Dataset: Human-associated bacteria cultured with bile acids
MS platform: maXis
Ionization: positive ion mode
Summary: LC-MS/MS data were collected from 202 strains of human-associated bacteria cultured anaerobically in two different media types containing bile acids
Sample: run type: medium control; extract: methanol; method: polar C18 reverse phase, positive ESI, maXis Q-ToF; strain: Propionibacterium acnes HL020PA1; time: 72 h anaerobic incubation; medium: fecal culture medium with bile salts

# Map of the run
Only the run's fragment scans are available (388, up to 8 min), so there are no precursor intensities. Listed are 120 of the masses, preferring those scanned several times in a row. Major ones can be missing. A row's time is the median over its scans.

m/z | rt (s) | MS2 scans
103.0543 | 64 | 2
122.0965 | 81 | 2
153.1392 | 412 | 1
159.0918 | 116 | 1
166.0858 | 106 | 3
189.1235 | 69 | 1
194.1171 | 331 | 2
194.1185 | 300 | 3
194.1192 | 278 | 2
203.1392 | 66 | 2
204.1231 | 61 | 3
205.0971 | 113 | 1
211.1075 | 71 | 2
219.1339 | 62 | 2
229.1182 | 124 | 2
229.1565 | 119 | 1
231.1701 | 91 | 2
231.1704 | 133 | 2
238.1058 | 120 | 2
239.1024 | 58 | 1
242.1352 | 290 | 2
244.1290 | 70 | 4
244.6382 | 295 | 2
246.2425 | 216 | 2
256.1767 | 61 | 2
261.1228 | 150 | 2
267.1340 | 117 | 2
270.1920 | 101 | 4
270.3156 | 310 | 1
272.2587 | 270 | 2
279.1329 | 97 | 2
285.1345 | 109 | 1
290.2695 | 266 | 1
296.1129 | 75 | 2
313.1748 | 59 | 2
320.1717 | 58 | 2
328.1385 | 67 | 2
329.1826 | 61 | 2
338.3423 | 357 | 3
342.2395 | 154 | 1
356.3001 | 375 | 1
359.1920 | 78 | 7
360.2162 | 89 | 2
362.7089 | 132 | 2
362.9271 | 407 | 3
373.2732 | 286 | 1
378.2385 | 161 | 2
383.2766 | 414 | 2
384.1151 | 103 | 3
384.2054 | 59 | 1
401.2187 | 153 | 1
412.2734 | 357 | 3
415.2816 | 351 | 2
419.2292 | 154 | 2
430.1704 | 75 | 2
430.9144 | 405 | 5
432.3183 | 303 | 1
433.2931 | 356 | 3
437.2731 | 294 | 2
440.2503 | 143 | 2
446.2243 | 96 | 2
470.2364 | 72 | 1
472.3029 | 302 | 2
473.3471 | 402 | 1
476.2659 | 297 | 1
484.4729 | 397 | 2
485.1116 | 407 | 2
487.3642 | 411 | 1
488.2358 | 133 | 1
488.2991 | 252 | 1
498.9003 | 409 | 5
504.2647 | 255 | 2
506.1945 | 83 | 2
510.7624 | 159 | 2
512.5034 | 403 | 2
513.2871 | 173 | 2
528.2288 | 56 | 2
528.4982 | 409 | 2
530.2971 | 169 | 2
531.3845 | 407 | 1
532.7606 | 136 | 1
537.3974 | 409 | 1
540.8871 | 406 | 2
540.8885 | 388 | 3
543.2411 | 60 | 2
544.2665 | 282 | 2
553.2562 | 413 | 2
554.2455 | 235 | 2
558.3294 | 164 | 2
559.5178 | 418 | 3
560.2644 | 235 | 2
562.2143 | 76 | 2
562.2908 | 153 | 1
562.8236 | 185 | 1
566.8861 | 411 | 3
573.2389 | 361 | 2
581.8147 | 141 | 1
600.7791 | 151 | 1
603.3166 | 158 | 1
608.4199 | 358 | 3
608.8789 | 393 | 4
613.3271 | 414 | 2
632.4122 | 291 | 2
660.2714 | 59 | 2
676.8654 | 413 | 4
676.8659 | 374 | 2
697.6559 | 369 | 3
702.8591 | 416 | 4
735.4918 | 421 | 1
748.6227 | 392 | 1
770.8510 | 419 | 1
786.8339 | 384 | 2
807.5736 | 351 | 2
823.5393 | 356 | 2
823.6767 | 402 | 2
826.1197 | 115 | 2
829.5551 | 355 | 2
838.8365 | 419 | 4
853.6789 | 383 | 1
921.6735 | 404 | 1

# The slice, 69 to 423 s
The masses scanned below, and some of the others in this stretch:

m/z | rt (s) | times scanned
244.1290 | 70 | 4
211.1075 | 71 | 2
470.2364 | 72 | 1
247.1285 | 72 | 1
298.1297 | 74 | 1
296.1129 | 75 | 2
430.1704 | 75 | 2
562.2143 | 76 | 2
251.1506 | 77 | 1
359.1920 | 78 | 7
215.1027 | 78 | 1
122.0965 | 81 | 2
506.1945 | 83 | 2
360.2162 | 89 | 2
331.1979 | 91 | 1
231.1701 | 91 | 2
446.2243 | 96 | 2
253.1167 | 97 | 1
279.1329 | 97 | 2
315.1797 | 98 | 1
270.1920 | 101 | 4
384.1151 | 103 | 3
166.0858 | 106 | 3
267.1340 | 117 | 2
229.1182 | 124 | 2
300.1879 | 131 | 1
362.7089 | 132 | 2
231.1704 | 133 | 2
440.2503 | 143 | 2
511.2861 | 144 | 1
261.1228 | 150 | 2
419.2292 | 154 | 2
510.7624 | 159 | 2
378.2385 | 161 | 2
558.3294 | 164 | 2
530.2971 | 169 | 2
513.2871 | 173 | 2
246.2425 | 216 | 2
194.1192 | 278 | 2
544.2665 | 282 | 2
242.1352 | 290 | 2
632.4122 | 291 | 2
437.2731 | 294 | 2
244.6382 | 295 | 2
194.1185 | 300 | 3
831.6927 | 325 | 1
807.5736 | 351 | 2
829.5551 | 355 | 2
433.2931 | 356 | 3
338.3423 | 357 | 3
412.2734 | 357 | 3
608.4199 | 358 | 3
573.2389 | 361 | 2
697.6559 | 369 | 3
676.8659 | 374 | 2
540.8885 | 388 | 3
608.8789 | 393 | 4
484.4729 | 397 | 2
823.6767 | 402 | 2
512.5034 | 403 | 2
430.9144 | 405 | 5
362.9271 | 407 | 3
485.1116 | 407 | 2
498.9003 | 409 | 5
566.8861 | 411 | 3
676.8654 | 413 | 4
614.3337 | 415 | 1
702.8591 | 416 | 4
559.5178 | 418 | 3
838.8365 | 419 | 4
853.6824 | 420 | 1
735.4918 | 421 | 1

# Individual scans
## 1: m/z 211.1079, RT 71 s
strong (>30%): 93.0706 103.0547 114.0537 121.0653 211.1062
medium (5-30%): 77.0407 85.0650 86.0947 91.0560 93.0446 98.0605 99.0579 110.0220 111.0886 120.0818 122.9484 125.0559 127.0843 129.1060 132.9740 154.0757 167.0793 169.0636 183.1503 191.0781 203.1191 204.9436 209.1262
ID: Likely formula C10H14N2O3 ([M+H]+, ion C10H15N2O3+).
Assigned peaks: 211.1062 precursor; 121.0653 C8H9O+ loss of C2H6N2O2; 103.0547 C8H7+ loss of C2H8N2O3; 98.0605 C5H8NO+ loss of C5H7NO2; 93.0706 C7H9+ loss of C3H6N2O3; 93.0446 C5H5N2+ loss of C5H10O3; 85.0650 C5H9O+ loss of C5H6N2O2

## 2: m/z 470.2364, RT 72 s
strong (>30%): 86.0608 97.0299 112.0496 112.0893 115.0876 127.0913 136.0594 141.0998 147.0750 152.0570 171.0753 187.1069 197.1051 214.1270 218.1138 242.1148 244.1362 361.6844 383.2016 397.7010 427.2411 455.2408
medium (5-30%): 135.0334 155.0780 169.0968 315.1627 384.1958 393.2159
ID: Fragments with one fitting formula: 112.0496 C4H6N3O+, 86.0608 C4H8NO+. No formula scored well. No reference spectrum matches.

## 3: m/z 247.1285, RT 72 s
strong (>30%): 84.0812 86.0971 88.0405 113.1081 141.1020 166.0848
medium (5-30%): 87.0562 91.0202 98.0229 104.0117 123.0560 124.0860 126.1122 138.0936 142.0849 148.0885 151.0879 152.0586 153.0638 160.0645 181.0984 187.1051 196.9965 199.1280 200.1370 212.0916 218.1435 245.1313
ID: Ion formula probably C10H19N2O5+. Likely class: Carboxylic acids and derivatives.
Chance of each structure for C10H18N2O5 [M+H]+: Asp-Ile, CCC(C)C(NC(=O)C(N)CC(=O)O)C(=O)O: 0.09; aspartylleucine, CC(C)CC(NC(=O)C(N)CC(=O)O)C(=O)O: 0.06; 2-[(2-amino-3-carboxypropanoyl)amino]-2-ethylbutanoic acid, CCC(CC)(NC(=O)C(N)CC(=O)O)C(=O)O: 0.03; none of these: 0.82
Assigned peaks: 212.0916 C10H14NO4+ loss of H2O + NH3; 141.1020 C7H13N2O+ loss of C3H6O4; 123.0560 C6H7N2O+; 113.1081 C6H13N2+ loss of C4H6O5; 98.0229 C4H4NO2+ loss of C6H15NO3; 87.0562 C3H7N2O+ loss of C7H12O4; 86.0971 C5H12N+ loss of C5H7NO5; 84.0812 C5H10N+ loss of C5H9NO5

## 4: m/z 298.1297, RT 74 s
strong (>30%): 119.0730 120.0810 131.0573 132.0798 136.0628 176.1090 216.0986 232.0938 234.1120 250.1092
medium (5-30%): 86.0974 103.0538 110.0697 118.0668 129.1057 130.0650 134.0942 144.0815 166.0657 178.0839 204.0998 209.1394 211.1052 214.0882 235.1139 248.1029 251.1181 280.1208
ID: Likely formula C14H19NO6 ([M+H]+, ion C14H20NO6+).
Chance of each structure for C14H19NO6 [M+H]+: O=C(O)C(Cc1ccccc1)NCC(=O)C(O)C(O)CO: 0.22; O=C(O)C(Cc1ccccc1)NCC1(O)OCC(O)C1O: 0.10; O=CC(NC(Cc1ccccc1)C(=O)O)C(O)C(O)CO (in silico): 0.03; none of these: 0.65
Assigned peaks: 234.1120 C13H16NO3+ loss of CH2O2 + H2O; 166.0657 C12H8N+; 144.0815 C10H10N+ loss of C4H10O6; 132.0798 C9H10N+ loss of C5H10O6; 130.0650 C9H8N+ loss of C5H12O6; 120.0810 C8H10N+ loss of C6H10O6; 119.0730 C8H9N+•; 103.0538 C8H7+ loss of C6H13NO6; 86.0974 C5H12N+

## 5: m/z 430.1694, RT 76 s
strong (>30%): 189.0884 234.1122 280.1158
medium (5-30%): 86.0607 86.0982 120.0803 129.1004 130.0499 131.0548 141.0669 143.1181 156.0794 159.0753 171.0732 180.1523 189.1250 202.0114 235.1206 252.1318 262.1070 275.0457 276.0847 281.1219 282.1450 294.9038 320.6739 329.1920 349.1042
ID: Likely formula C19H27NO10 ([M+H]+, ion C19H28NO10+). This scan alone may not settle the call.
Assigned peaks: 276.0847 C11H16O8+•; 262.1070 C14H16NO4+ loss of C5H12O6; 235.1206 C13H17NO3+•; 234.1122 C13H16NO3+ loss of C6H12O7; 130.0499 C5H8NO3+; 120.0803 C8H10N+; 86.0607 C4H8NO+

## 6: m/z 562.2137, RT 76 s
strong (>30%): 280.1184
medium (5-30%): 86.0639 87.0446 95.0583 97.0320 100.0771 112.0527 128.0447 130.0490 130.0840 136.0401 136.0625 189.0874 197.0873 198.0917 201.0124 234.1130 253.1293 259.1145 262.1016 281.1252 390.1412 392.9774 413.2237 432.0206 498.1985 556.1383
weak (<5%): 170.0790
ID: Ion formula probably C24H36NO14+. This scan alone may not settle the call.
Assigned peaks: 498.1985 C23H32NO11+ loss of CH2O2 + H2O; 390.1412 C16H24NO10+ loss of C8H12O4; 281.1252 C14H19NO5+•; 280.1184 C14H18NO5+; 253.1293 C10H21O7+; 234.1130 C13H16NO3+; 198.0917 C13H12NO+; 136.0401 C7H6NO2+; 130.0490 C5H8NO3+; 87.0446 C4H7O2+

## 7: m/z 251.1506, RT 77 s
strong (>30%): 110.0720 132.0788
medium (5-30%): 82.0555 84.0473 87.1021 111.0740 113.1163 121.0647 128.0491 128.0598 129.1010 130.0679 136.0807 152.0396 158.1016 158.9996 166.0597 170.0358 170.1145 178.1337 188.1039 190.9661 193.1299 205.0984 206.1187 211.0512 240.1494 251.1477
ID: Ion formula probably C12H19N4O2+. This scan alone may not settle the call.

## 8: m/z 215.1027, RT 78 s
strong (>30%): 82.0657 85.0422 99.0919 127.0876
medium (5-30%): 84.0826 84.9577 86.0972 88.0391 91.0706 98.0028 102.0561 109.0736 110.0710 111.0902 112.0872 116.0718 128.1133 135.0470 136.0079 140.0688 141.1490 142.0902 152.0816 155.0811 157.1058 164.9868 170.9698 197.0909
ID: Likely formula C9H14N2O4 ([M+H]+, ion C9H15N2O4+).

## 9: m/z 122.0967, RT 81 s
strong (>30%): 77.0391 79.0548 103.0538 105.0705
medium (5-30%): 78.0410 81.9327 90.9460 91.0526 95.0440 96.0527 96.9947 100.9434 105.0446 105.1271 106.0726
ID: Mass differences fit NH3 to 105.0705, C2H7N to 77.0391. Tentative formulas, best first: C8H12N+ 0.79. If right, neutral C8H11N, [M+H]+. If C8H12N+: peaks explained: 105.0705 C8H9+, 79.0548 C6H7+, 77.0391 C6H5+. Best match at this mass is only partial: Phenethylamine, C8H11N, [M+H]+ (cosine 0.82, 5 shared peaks).

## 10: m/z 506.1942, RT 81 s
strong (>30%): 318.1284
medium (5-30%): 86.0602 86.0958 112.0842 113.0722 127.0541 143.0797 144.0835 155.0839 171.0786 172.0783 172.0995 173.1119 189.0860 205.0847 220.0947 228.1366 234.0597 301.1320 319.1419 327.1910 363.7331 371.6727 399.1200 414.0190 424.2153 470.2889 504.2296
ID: Fragments with one fitting formula: 127.0541 C10H7+, 86.0958 C5H12N+, 86.0602 C4H8NO+. No formula scored well. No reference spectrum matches.

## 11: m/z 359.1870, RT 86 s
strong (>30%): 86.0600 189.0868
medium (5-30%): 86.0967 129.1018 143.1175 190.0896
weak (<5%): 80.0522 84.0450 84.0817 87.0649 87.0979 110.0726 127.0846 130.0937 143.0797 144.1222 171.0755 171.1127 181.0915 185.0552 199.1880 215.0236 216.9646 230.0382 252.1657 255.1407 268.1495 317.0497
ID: Fragments with one fitting formula: 86.0967 C5H12N+, 86.0600 C4H8NO+. Commonly read as 86.0967 (leucine or isoleucine immonium), though other structures fit. No formula scored well. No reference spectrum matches.

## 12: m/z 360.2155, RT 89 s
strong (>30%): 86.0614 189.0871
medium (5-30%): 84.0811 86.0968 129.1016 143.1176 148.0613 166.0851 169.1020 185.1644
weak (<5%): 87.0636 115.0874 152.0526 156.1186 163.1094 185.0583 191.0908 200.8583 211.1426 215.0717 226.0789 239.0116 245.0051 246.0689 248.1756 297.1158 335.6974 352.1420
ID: Ion formula probably C16H30N3O6+. This scan alone may not settle the call.
Chance of each structure for C16H29N3O6 [M+H]+: Leu-Asp-Leu, CC(C)CC(N)C(=O)NC(CC(=O)O)C(=O)NC(CC(C)C)C(=O)O: 0.12; Ile-Val-Glu, CCC(C)C(N)C(=O)NC(C(=O)NC(CCC(=O)O)C(=O)O)C(C)C: 0.09; Leu-Val-Glu, CC(C)CC(N)C(=O)NC(C(=O)NC(CCC(=O)O)C(=O)O)C(C)C: 0.04; Val-Ile-Glu, CCC(C)C(NC(=O)C(N)C(C)C)C(=O)NC(CCC(=O)O)C(=O)O: 0.04; none of these: 0.71
Assigned peaks: 189.0871 C7H13N2O4+ loss of C9H17NO2; 185.1644 C10H21N2O+ loss of C6H9NO5; 169.1020 C13H13+; 148.0613 C5H10NO4+; 143.1176 C7H15N2O+; 129.1016 C6H13N2O+; 86.0968 C5H12N+; 84.0811 C5H10N+

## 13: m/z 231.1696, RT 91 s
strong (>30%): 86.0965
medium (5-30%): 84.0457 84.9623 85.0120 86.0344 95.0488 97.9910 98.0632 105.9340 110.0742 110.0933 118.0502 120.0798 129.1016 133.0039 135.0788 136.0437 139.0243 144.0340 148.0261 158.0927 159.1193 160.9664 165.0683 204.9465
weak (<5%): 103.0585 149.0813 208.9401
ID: Ion formula probably C11H23N2O3+.
Assigned peaks: 129.1016 C6H13N2O+ loss of C5H10O2; 120.0798 C8H10N+; 118.0502 C4H8NO3+ loss of C7H15N; 95.0488 C6H7O+; 86.0965 C5H12N+ loss of C6H11NO3

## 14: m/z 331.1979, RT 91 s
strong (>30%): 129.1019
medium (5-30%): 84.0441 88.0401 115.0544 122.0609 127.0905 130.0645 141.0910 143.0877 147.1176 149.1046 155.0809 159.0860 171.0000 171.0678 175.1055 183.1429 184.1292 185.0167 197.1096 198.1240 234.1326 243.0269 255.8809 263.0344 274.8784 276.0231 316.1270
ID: Likely formula C14H26N4O5 ([M+H]+, ion C14H27N4O5+). This scan alone may not settle the call.
Assigned peaks: 234.1326 C10H20NO5+ loss of C4H7N3; 198.1240 C9H16N3O2+ loss of C5H11NO3; 155.0809 C7H11N2O2+ loss of C7H16N2O3; 147.1176 C11H15+ loss of C3H12N4O5; 141.0910 C8H13O2+ loss of C6H14N4O3; 130.0645 C9H8N+; 129.1019 C6H13N2O+; 122.0609 C7H8NO+; 115.0544 C9H7+; 88.0401 C3H6NO2+; 84.0441 C4H6NO+

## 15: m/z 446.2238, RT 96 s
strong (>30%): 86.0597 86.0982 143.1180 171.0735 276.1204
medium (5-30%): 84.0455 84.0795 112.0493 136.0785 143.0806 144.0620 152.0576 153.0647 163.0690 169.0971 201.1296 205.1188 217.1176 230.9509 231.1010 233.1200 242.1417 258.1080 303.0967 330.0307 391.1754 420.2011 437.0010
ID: Likely formula C18H31N5O8 ([M+H]+, ion C18H32N5O8+). This scan alone may not settle the call.
Assigned peaks: 303.0967 C15H15N2O5+; 258.1080 C10H16N3O5+ loss of C8H16N2O3; 231.1010 C14H15O3+; 217.1176 C9H17N2O4+; 205.1188 C8H17N2O4+; 169.0971 C8H13N2O2+; 152.0576 C5H6N5O+; 143.1180 C7H15N2O+; 143.0806 C6H11N2O2+; 86.0597 C4H8NO+

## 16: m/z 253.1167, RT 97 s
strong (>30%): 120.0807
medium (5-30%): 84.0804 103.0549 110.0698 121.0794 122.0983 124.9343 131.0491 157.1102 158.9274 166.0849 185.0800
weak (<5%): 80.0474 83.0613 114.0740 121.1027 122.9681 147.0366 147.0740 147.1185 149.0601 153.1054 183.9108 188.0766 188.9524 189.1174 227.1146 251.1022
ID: Likely formula C12H16N2O4 ([M+H]+, ion C12H17N2O4+). This scan alone may not settle the call.
Chance of each structure for C12H16N2O4 [M+H]+: Ser-phe, NC(CO)C(=O)NC(Cc1ccccc1)C(=O)O: 0.13; H-Phe-Ser-OH, NC(Cc1ccccc1)C(=O)NC(CO)C(=O)O: 0.05; none of these: 0.82
Assigned peaks: 185.0800 C9H13O4+ loss of C3H4N2; 131.0491 C9H7O+ loss of C3H10N2O3; 120.0807 C8H10N+ loss of C4H7NO4; 103.0549 C8H7+ loss of C4H10N2O4; 84.0804 C5H10N+ loss of C7H7NO4; 83.0613 C4H7N2+ loss of C8H10O4

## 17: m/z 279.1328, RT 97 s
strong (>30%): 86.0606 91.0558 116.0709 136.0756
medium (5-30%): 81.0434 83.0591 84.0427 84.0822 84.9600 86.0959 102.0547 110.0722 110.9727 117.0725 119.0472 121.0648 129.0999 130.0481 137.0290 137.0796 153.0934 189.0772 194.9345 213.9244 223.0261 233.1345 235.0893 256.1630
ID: Likely formula C14H18N2O4 ([M+H]+, ion C14H19N2O4+). Likely class: Carboxylic acids and derivatives. This scan alone may not settle the call.
Assigned peaks: 136.0756 C8H10NO+ loss of C6H9NO3; 121.0648 C8H9O+ loss of C6H10N2O3; 116.0709 C5H10NO2+ loss of C9H9NO2; 102.0547 C4H8NO2+ loss of C10H11NO2; 86.0959 C5H12N+ loss of C9H7NO4; 86.0606 C4H8NO+ loss of C10H11NO3

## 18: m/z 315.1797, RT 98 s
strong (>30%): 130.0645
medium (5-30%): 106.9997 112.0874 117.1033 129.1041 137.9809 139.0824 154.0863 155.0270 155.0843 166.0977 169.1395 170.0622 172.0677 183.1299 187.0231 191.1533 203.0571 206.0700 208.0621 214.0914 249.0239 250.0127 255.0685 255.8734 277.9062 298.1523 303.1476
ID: Likely formula C17H22N4O2 ([M+H]+, ion C17H23N4O2+). This scan alone may not settle the call.
Assigned peaks: 203.0571 C9H7N4O2+ loss of C8H16; 191.1533 C12H19N2+ loss of C5H4N2O2; 166.0977 C8H12N3O+ loss of C9H11NO; 154.0863 C8H12NO2+ loss of C9H11N3; 130.0645 C9H8N+ loss of C8H15N3O2; 112.0874 C5H10N3+

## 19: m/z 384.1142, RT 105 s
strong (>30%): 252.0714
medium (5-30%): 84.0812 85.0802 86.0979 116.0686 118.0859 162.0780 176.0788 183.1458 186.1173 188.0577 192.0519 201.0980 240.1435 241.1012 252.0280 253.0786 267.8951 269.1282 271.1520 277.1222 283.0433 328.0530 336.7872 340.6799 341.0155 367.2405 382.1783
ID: [M+H]+ of C14H17N5O8; best candidate, uncertain: S-N6-succinyladenosine, O=C(O)CC(Nc1ncnc2c1ncn2C1OC(CO)C(O)C1O)C(=O)O.
Chance of each structure for C14H17N5O8 [M+H]+: S-N6-succinyladenosine, O=C(O)CC(Nc1ncnc2c1ncn2C1OC(CO)C(O)C1O)C(=O)O: 0.60; none of these: 0.40
Assigned peaks: 328.0530 C10H10N5O8+ loss of C4H8; 253.0786 C6H13N4O7+ loss of C8H5NO; 201.0980 C7H13N4O3+ loss of C7H5NO5; 192.0519 C7H6N5O2+ loss of C7H12O6; 162.0780 C7H8N5+; 118.0859 C5H12NO2+; 84.0812 C5H10N+

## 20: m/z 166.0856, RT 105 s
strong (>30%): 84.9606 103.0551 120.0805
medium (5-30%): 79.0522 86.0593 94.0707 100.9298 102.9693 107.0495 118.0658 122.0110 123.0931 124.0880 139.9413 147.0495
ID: [M+H]+ of C9H11NO2; best candidate, uncertain: Phenylalanine, NC(Cc1ccccc1)C(=O)O. Some main peaks are unassigned, so the spectrum may be mixed.

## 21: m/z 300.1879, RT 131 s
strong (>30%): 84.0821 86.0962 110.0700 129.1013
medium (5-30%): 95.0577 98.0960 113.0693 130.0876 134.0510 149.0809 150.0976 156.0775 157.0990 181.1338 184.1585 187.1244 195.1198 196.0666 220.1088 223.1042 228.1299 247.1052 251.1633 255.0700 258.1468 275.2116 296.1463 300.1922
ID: Fragments with one fitting formula: 98.0960 C6H12N+, 86.0962 C5H12N+. Commonly read as 86.0962 (leucine or isoleucine immonium), though other structures fit. No formula scored well. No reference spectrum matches.

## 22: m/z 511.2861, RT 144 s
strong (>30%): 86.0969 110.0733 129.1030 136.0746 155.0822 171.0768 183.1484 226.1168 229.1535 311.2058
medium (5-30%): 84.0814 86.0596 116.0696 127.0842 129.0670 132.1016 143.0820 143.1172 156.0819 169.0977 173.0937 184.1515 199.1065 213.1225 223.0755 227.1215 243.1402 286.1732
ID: Ion formula probably C23H39N6O7+.
Assigned peaks: 286.1732 C8H24N5O6+; 223.0755 C15H11O2+; 213.1225 C10H17N2O3+; 183.1484 C10H19N2O+; 173.0937 C10H11N3+•; 171.0768 C7H11N2O3+; 169.0977 C8H13N2O2+; 155.0822 C7H11N2O2+; 143.1172 C7H15N2O+; 143.0820 C6H11N2O2+; 136.0746 C6H8N4+•; 132.1016 C6H14NO2+; 129.1030 C6H13N2O+; 86.0969 C5H12N+; 86.0596 C4H8NO+; 84.0814 C5H10N+

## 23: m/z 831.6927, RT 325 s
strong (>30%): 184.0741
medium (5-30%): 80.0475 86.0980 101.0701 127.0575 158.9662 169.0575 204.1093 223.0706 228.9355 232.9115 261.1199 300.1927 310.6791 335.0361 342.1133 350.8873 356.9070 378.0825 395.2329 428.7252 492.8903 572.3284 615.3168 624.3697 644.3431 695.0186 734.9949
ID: Ion formula probably C47H96N2O7P+.

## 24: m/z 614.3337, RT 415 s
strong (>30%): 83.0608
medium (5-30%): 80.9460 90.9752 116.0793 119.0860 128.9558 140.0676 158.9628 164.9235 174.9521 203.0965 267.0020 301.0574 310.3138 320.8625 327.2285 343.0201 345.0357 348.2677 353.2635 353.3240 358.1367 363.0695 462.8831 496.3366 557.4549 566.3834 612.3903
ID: Fragments with one fitting formula: 119.0860 C9H11+, 83.0608 C4H7N2+. No formula scored well. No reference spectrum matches.

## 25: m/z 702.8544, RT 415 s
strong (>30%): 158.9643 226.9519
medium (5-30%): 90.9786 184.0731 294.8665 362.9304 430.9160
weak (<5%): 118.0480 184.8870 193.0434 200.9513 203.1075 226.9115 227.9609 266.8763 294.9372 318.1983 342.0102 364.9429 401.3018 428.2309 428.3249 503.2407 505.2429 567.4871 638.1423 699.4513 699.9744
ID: Probably not a sample metabolite as such: salt cluster ion, C7H14O21P2Na9+. This scan alone may not settle the call.

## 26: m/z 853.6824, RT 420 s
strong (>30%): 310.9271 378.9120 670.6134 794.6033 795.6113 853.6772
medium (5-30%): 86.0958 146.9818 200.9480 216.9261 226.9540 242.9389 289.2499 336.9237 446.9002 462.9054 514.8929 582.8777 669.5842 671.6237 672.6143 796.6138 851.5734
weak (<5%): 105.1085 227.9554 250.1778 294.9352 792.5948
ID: Probably SM 42:1;O3, C47H95N2O7P, as [M+Na]+. This scan alone may not settle the call.
Assigned peaks: 853.6772 precursor; 794.6033 C44H86NNaO7P+ loss of C3H9N; 669.5842 C44H77O4+; 250.1778 C13H25NNaO2+; 146.9818 C2H5NaO4P+; 86.0958 C5H12N+

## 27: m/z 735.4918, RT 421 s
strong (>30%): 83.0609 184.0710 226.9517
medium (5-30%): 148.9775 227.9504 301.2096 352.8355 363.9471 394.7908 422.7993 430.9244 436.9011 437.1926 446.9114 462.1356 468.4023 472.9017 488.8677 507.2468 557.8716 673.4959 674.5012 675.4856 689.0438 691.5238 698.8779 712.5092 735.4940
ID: Tentatively the lipid PS 31:2 (C37H68NO10P, [M+NH4]+).

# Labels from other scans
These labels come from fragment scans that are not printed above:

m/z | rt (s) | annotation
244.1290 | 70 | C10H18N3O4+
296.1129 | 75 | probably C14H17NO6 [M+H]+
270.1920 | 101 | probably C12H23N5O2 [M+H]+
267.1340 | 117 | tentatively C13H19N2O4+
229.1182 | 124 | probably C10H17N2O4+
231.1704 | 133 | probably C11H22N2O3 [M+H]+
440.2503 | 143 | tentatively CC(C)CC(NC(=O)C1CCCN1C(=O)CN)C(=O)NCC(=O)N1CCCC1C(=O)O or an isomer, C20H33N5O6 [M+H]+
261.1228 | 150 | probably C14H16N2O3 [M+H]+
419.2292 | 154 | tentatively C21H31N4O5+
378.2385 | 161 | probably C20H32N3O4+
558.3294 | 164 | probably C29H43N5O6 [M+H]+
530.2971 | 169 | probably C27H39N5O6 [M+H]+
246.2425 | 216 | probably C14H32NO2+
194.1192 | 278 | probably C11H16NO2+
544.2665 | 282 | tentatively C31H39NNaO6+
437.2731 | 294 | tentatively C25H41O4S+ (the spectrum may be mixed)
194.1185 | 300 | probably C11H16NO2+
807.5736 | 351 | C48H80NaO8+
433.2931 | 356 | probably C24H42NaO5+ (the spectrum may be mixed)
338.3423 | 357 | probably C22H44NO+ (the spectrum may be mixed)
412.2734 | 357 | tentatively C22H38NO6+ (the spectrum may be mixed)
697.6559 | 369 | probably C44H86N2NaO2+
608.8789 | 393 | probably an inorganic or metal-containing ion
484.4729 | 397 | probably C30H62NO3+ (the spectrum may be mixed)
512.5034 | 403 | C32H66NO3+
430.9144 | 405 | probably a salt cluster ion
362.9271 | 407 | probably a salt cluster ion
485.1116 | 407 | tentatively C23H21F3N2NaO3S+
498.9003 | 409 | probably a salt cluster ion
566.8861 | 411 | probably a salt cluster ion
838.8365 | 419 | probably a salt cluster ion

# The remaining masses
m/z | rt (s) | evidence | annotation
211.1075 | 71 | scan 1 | probably C10H14N2O3 [M+H]+
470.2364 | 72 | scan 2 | unknown
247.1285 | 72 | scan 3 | tentatively C10H19N2O5+
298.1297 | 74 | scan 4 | probably C14H19NO6 [M+H]+
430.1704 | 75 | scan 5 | probably C19H27NO10 [M+H]+
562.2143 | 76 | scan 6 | tentatively C24H36NO14+
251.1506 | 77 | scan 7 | tentatively C12H19N4O2+
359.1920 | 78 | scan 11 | unknown
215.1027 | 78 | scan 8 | probably C9H14N2O4 [M+H]+
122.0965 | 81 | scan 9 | unknown
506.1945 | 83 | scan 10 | unknown
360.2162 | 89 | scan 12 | tentatively C16H30N3O6+
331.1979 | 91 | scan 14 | probably C14H26N4O5 [M+H]+
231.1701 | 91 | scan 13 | tentatively C11H23N2O3+
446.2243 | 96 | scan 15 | probably C18H31N5O8 [M+H]+
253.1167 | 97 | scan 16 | probably C12H16N2O4 [M+H]+
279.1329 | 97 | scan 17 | probably C14H18N2O4 [M+H]+
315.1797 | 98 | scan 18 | probably C17H22N4O2 [M+H]+
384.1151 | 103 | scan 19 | tentatively S-N6-succinyladenosine, C14H17N5O8 [M+H]+
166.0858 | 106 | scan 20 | tentatively Phenylalanine, C9H11NO2 [M+H]+ (the spectrum may be mixed)
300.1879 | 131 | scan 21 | unknown
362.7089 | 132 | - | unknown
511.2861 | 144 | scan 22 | tentatively C23H39N6O7+
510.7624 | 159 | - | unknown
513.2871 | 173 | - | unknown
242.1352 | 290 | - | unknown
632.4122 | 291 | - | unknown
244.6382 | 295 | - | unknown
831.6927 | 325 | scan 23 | tentatively C47H96N2O7P+
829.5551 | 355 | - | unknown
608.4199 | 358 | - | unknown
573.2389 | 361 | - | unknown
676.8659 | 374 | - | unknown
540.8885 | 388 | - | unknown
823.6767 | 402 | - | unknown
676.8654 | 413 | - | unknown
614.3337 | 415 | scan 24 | unknown
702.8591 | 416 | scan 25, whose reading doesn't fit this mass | unknown
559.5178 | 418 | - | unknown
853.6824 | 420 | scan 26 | likely SM 42:1;O3, C47H95N2O7P [M+Na]+
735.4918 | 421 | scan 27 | tentatively PS 31:2, C37H68NO10P [M+NH4]+